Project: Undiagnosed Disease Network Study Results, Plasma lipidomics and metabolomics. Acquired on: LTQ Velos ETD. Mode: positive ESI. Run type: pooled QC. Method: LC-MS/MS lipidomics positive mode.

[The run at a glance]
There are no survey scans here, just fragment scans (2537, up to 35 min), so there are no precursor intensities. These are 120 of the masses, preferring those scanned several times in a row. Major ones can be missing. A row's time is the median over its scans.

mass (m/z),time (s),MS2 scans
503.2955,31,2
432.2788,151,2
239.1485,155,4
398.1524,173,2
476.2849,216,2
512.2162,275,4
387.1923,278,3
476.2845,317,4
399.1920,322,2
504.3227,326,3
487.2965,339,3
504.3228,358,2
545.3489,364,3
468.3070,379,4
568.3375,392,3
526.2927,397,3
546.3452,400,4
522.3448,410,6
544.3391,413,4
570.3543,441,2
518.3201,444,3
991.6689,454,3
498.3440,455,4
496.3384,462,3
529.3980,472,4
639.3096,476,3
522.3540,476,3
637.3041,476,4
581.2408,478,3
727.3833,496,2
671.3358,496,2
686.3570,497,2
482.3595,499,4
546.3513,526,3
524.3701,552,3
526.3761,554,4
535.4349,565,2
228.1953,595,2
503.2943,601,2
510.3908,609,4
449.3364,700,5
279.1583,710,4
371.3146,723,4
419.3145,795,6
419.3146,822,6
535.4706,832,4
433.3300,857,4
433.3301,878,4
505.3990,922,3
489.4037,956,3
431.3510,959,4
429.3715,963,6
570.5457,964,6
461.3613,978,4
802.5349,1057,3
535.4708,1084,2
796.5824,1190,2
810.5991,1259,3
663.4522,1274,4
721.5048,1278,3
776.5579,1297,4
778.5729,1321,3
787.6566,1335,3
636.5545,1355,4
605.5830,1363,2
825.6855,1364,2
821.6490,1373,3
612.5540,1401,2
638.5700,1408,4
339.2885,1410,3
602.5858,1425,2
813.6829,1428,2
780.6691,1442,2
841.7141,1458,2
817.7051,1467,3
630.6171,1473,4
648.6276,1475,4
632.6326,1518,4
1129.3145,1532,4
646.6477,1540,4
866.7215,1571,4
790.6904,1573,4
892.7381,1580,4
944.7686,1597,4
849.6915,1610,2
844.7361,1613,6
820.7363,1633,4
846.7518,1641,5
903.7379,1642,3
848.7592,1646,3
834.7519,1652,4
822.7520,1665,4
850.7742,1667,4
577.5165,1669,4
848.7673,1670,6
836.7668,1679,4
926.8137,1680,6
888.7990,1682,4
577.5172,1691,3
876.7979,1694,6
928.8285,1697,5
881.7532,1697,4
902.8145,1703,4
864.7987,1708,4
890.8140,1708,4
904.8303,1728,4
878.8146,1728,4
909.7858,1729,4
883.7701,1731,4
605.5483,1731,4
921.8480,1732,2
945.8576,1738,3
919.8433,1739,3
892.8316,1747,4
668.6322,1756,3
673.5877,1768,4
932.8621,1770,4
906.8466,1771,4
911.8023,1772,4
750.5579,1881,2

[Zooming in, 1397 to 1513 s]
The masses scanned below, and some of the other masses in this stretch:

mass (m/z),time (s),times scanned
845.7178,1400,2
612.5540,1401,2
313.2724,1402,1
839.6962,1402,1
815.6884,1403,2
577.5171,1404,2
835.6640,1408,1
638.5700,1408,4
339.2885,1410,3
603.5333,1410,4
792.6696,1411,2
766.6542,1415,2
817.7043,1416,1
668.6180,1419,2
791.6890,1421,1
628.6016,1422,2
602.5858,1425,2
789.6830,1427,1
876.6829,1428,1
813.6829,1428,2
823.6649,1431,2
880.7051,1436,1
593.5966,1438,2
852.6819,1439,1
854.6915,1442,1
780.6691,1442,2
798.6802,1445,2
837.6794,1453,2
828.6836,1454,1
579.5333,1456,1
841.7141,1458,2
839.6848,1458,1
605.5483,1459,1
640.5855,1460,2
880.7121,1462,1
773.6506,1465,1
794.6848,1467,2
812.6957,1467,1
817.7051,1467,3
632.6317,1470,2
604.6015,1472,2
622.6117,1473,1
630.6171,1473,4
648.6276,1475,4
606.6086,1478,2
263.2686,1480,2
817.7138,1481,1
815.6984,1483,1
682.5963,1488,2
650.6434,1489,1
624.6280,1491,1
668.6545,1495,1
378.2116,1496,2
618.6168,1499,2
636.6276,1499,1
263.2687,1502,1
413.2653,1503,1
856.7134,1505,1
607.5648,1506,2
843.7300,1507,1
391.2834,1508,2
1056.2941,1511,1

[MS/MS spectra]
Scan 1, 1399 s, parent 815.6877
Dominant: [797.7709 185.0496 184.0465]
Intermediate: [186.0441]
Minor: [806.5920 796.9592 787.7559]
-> Tentative composition C47H94N2O6P+. What was isolated is the M+2 isotope of that ion.

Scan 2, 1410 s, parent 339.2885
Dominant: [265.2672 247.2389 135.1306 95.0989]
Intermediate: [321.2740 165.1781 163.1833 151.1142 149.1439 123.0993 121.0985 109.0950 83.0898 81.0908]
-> Tentative composition C21H39O3+. Some main peaks are unassigned, so the spectrum may be mixed.

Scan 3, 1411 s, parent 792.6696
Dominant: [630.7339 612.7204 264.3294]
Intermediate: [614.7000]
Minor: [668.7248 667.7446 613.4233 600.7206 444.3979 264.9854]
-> Composition C48H90NO7+; not identified further. A better scan would help confirm this. Some main peaks are unassigned, so the spectrum may be mixed.

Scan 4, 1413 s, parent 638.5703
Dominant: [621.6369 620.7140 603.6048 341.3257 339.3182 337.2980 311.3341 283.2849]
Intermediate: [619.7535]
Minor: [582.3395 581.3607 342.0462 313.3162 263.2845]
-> Tentative composition C39H76NO5+. A better scan would help confirm this. Some main peaks are unassigned, so the spectrum may be mixed.

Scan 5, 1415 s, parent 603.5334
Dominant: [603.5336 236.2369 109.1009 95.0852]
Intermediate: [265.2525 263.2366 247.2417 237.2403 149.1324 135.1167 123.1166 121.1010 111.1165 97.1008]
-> C39H71O4+; most likely C39H72O5 as [M+H-H2O]+. No structure assigned.
Peak formulas, by exact mass: 95.0852: C7H11+; 97.1008: C7H13+; 109.1009: C8H13+; 111.1165: C8H15+; 121.1010: C9H13+; 123.1166: C9H15+; 135.1167: C10H15+; 149.1324: C11H17+; 247.2417: C18H31+; 263.2366: C18H31O+; 265.2525: C18H33O+; 603.5336: precursor

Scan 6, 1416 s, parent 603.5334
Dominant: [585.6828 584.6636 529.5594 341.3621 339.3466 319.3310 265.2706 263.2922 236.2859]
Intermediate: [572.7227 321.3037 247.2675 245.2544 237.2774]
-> Tentative composition C39H71O4+.

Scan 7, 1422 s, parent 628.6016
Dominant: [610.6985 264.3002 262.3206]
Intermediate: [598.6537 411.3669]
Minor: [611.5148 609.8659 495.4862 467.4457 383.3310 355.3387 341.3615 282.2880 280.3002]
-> Composition C42H78NO2+; not identified further. A better scan would help confirm this. Some main peaks are unassigned, so the spectrum may be mixed.

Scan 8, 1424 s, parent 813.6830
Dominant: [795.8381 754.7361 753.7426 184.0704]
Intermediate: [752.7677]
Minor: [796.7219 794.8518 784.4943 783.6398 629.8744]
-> Tentative composition C47H94N2O6P+. Some main peaks are unassigned, so the spectrum may be mixed.

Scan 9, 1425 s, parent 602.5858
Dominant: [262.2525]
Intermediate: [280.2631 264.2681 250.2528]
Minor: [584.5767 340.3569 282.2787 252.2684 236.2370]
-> Composition C40H76NO2+; not identified further.
Peak formulas, by exact mass: 236.2370: C16H30N+; 250.2528: C17H32N+; 262.2525: C18H32N+; 264.2681: C18H34N+; 280.2631: C18H34NO+

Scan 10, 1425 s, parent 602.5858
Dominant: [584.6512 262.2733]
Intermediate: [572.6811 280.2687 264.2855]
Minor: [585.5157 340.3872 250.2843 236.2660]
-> Composition C40H76NO2+; not identified further. A better scan would help confirm this. Some main peaks are unassigned, so the spectrum may be mixed.

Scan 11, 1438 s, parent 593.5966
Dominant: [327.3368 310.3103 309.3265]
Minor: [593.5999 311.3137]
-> [M+H]+ of C38H76N2O2; probably CCCCCCCCCCCCCCCCCC(=O)NCCNC(=O)CCCCCCCCCCCCCCCCC or a near isomer.
Peak formulas, by exact mass: 309.3265: C20H41N2+; 310.3103: C20H40NO+; 327.3368: C20H43N2O+; 593.5999: precursor

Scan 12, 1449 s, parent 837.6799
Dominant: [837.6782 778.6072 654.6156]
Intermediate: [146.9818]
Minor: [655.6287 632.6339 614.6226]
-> Probably SM 42:1;O2, C47H95N2O6P, as [M+Na]+.
Peak formulas, by exact mass: 146.9818: C2H5NaO4P+; 778.6072: C44H86NNaO6P+ (C3H9N lost); 837.6782: precursor

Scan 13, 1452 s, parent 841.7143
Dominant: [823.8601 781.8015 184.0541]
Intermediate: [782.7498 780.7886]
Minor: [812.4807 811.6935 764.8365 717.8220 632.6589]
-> Tentative composition C49H98N2O6P+. A better scan would help confirm this. Some main peaks are unassigned, so the spectrum may be mixed.

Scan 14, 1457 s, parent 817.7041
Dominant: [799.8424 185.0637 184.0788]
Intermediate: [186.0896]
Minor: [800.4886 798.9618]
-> Tentative composition C47H96N2O6P+. What was isolated is the M+2 isotope of that ion.

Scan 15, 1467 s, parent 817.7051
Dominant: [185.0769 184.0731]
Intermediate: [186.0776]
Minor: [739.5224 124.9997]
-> Tentative composition C47H96N2O6P+. What was isolated is the M+2 isotope of that ion.

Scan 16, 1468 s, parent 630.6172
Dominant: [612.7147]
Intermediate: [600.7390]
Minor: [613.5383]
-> Composition C42H80NO2+; not identified further. A better scan would help confirm this. Some main peaks are unassigned, so the spectrum may be mixed.

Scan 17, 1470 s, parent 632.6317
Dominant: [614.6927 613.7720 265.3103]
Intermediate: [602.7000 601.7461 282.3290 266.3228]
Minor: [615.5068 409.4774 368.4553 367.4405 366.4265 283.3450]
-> Reads as inorganic or metal-containing ion.

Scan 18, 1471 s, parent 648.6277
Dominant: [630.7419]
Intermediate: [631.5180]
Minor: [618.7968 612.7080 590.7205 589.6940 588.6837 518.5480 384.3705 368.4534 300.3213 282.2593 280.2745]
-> Reads as inorganic or metal-containing ion.

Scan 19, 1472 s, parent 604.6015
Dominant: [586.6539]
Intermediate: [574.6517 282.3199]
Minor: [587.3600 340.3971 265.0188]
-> Tentative composition C40H78NO2+. A better scan would help confirm this. Some main peaks are unassigned, so the spectrum may be mixed.

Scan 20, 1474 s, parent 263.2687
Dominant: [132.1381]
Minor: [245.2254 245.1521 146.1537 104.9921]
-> Tentative composition C14H35N2O2+.
Peak formulas, by exact mass: 132.1381: C7H18NO+

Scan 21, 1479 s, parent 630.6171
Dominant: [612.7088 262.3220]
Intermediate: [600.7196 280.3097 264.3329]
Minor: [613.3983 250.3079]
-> Composition C42H80NO2+; not identified further. A better scan would help confirm this. Some main peaks are unassigned, so the spectrum may be mixed.

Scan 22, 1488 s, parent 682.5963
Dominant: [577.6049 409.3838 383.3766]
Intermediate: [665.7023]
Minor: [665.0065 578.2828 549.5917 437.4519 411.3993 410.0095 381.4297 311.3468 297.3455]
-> Composition C41H80NO6+; not identified further. A better scan would help confirm this.

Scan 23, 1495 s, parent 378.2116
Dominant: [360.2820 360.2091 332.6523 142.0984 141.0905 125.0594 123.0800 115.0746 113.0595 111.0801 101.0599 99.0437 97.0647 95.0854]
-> Tentative composition C17H32NO8+. A better scan would help confirm this.
Peak formulas, by exact mass: 95.0854: C7H11+; 97.0647: C6H9O+; 99.0437: C5H7O2+; 101.0599: C5H9O2+; 111.0801: C7H11O+; 113.0595: C6H9O2+; 115.0746: C6H11O2+; 123.0800: C8H11O+; 125.0594: C7H9O2+; 141.0905: C8H13O2+

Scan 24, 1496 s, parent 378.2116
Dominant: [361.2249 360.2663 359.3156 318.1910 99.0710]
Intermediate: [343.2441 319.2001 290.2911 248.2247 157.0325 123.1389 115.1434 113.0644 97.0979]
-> Tentative composition C17H32NO8+. A better scan would help confirm this.

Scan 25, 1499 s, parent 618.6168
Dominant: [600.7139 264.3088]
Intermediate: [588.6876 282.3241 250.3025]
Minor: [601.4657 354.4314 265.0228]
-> Composition C41H80NO2+; not identified further. A better scan would help confirm this. Some main peaks are unassigned, so the spectrum may be mixed.

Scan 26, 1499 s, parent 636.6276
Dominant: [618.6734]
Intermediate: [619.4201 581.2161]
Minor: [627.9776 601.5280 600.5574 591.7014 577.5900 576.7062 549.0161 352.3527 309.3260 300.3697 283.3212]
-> Composition C41H82NO3+; not identified further. A better scan would help confirm this. Some main peaks are unassigned, so the spectrum may be mixed.

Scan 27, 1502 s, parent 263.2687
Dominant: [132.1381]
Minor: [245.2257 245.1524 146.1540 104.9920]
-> Tentative composition C14H35N2O2+.
Peak formulas, by exact mass: 132.1381: C7H18NO+

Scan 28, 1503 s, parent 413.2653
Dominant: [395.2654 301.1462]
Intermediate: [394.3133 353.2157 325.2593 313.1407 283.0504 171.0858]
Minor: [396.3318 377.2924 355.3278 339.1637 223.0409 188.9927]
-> Tentative composition C24H38NaO4+. A better scan would help confirm this.

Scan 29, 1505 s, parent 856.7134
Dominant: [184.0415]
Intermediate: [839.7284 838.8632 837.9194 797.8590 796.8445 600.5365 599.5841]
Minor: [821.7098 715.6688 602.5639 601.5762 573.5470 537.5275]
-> Tentative composition C50H99NO7P+. A better scan would help confirm this.

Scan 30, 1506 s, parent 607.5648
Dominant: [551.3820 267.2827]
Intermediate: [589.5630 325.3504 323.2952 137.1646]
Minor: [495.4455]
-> Composition C39H75O4+; not identified further. A better scan would help confirm this.

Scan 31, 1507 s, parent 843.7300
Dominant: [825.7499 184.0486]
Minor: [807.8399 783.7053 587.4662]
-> Probably SM 44:1;O2, C49H99N2O6P, as [M+H]+. A better scan would help confirm this.

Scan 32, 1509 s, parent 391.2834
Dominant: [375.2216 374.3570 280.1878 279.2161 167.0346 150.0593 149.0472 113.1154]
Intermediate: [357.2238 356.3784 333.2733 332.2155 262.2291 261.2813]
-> Composition C24H39O4+; not identified further. A better scan would help confirm this. Some main peaks are unassigned, so the spectrum may be mixed.

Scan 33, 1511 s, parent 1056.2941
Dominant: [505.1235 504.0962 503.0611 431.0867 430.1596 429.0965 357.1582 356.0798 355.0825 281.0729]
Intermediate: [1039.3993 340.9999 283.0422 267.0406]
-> Reads as siloxane background ion. A better scan would help confirm this.

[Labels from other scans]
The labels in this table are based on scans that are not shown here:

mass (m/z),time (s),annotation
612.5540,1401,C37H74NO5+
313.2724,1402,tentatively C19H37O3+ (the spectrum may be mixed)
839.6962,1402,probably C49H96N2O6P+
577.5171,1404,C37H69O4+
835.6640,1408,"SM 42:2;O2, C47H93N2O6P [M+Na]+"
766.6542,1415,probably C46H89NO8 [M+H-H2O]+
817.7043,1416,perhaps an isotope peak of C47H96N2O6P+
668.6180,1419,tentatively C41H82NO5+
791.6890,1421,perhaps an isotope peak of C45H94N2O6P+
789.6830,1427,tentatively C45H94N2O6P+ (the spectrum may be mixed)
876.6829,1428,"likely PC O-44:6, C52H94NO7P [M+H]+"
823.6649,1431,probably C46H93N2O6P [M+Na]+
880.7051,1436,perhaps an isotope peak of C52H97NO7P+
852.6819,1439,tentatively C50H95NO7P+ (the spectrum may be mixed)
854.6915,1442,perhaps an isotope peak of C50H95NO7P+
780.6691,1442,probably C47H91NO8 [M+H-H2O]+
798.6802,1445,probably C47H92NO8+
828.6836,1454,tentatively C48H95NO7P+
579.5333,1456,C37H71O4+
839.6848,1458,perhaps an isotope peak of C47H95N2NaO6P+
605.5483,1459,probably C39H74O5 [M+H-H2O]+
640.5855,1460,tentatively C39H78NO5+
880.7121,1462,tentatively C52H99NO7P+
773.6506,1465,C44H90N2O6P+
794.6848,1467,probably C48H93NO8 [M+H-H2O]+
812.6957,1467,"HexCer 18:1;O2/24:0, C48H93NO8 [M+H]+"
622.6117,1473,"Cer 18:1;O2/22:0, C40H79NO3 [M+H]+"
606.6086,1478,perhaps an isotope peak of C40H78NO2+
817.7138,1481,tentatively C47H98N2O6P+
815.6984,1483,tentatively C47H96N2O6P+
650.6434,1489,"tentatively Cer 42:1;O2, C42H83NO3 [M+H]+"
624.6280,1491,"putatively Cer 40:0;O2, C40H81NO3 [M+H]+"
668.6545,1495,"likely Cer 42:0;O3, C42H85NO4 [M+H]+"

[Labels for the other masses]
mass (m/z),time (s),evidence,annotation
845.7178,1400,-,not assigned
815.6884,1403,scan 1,perhaps an isotope peak of C47H94N2O6P+
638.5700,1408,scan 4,tentatively C39H76NO5+ (the spectrum may be mixed)
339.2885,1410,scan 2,tentatively C21H39O3+ (the spectrum may be mixed)
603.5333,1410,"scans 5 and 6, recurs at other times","probably C39H72O5 [M+H-H2O]+ (perhaps background, or a peak's tail)"
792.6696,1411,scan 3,probably C48H90NO7+ (the spectrum may be mixed)
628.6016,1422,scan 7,probably C42H78NO2+ (the spectrum may be mixed)
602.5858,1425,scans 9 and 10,C40H76NO2+
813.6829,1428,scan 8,tentatively C47H94N2O6P+ (the spectrum may be mixed)
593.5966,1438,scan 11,"likely CCCCCCCCCCCCCCCCCC(=O)NCCNC(=O)CCCCCCCCCCCCCCCCC or an isomer, C38H76N2O2 [M+H]+, usually a lab contaminant"
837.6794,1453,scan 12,"likely SM 42:1;O2, C47H95N2O6P [M+Na]+"
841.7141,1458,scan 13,tentatively C49H98N2O6P+ (the spectrum may be mixed)
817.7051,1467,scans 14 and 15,perhaps an isotope peak of C47H96N2O6P+
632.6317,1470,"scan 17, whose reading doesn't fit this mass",not assigned
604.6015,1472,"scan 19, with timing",probably [M+H-H2O]+ of the molecule that gives 622.6117 (Cer 18:1;O2/22:0)
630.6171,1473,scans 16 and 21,probably C42H80NO2+ (the spectrum may be mixed)
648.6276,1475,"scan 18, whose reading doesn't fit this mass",not assigned
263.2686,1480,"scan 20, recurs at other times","tentatively C14H35N2O2+ (perhaps background, or a peak's tail)"
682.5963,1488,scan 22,probably C41H80NO6+
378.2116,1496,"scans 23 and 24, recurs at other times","tentatively C17H32NO8+ (perhaps background, or a peak's tail)"
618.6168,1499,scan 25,probably C41H80NO2+ (the spectrum may be mixed)
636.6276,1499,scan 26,probably C41H82NO3+ (the spectrum may be mixed)
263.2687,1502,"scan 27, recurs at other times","tentatively C14H35N2O2+ (perhaps background, or a peak's tail)"
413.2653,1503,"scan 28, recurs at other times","tentatively C24H38NaO4+ (perhaps background, or a peak's tail)"
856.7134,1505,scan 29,tentatively C50H99NO7P+
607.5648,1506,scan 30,probably C39H75O4+
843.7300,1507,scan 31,"likely SM 44:1;O2, C49H99N2O6P [M+H]+"
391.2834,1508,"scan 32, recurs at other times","probably C24H39O4+ (the spectrum may be mixed) (perhaps background, or a peak's tail)"
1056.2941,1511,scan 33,probably a siloxane background ion

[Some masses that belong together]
- At 1473 s, 2 masses probably come from one molecule, Cer 18:1;O2/22:0 (C40H79NO3): 622.6117 [M+H]+ and 604.6015 [M+H-H2O]+.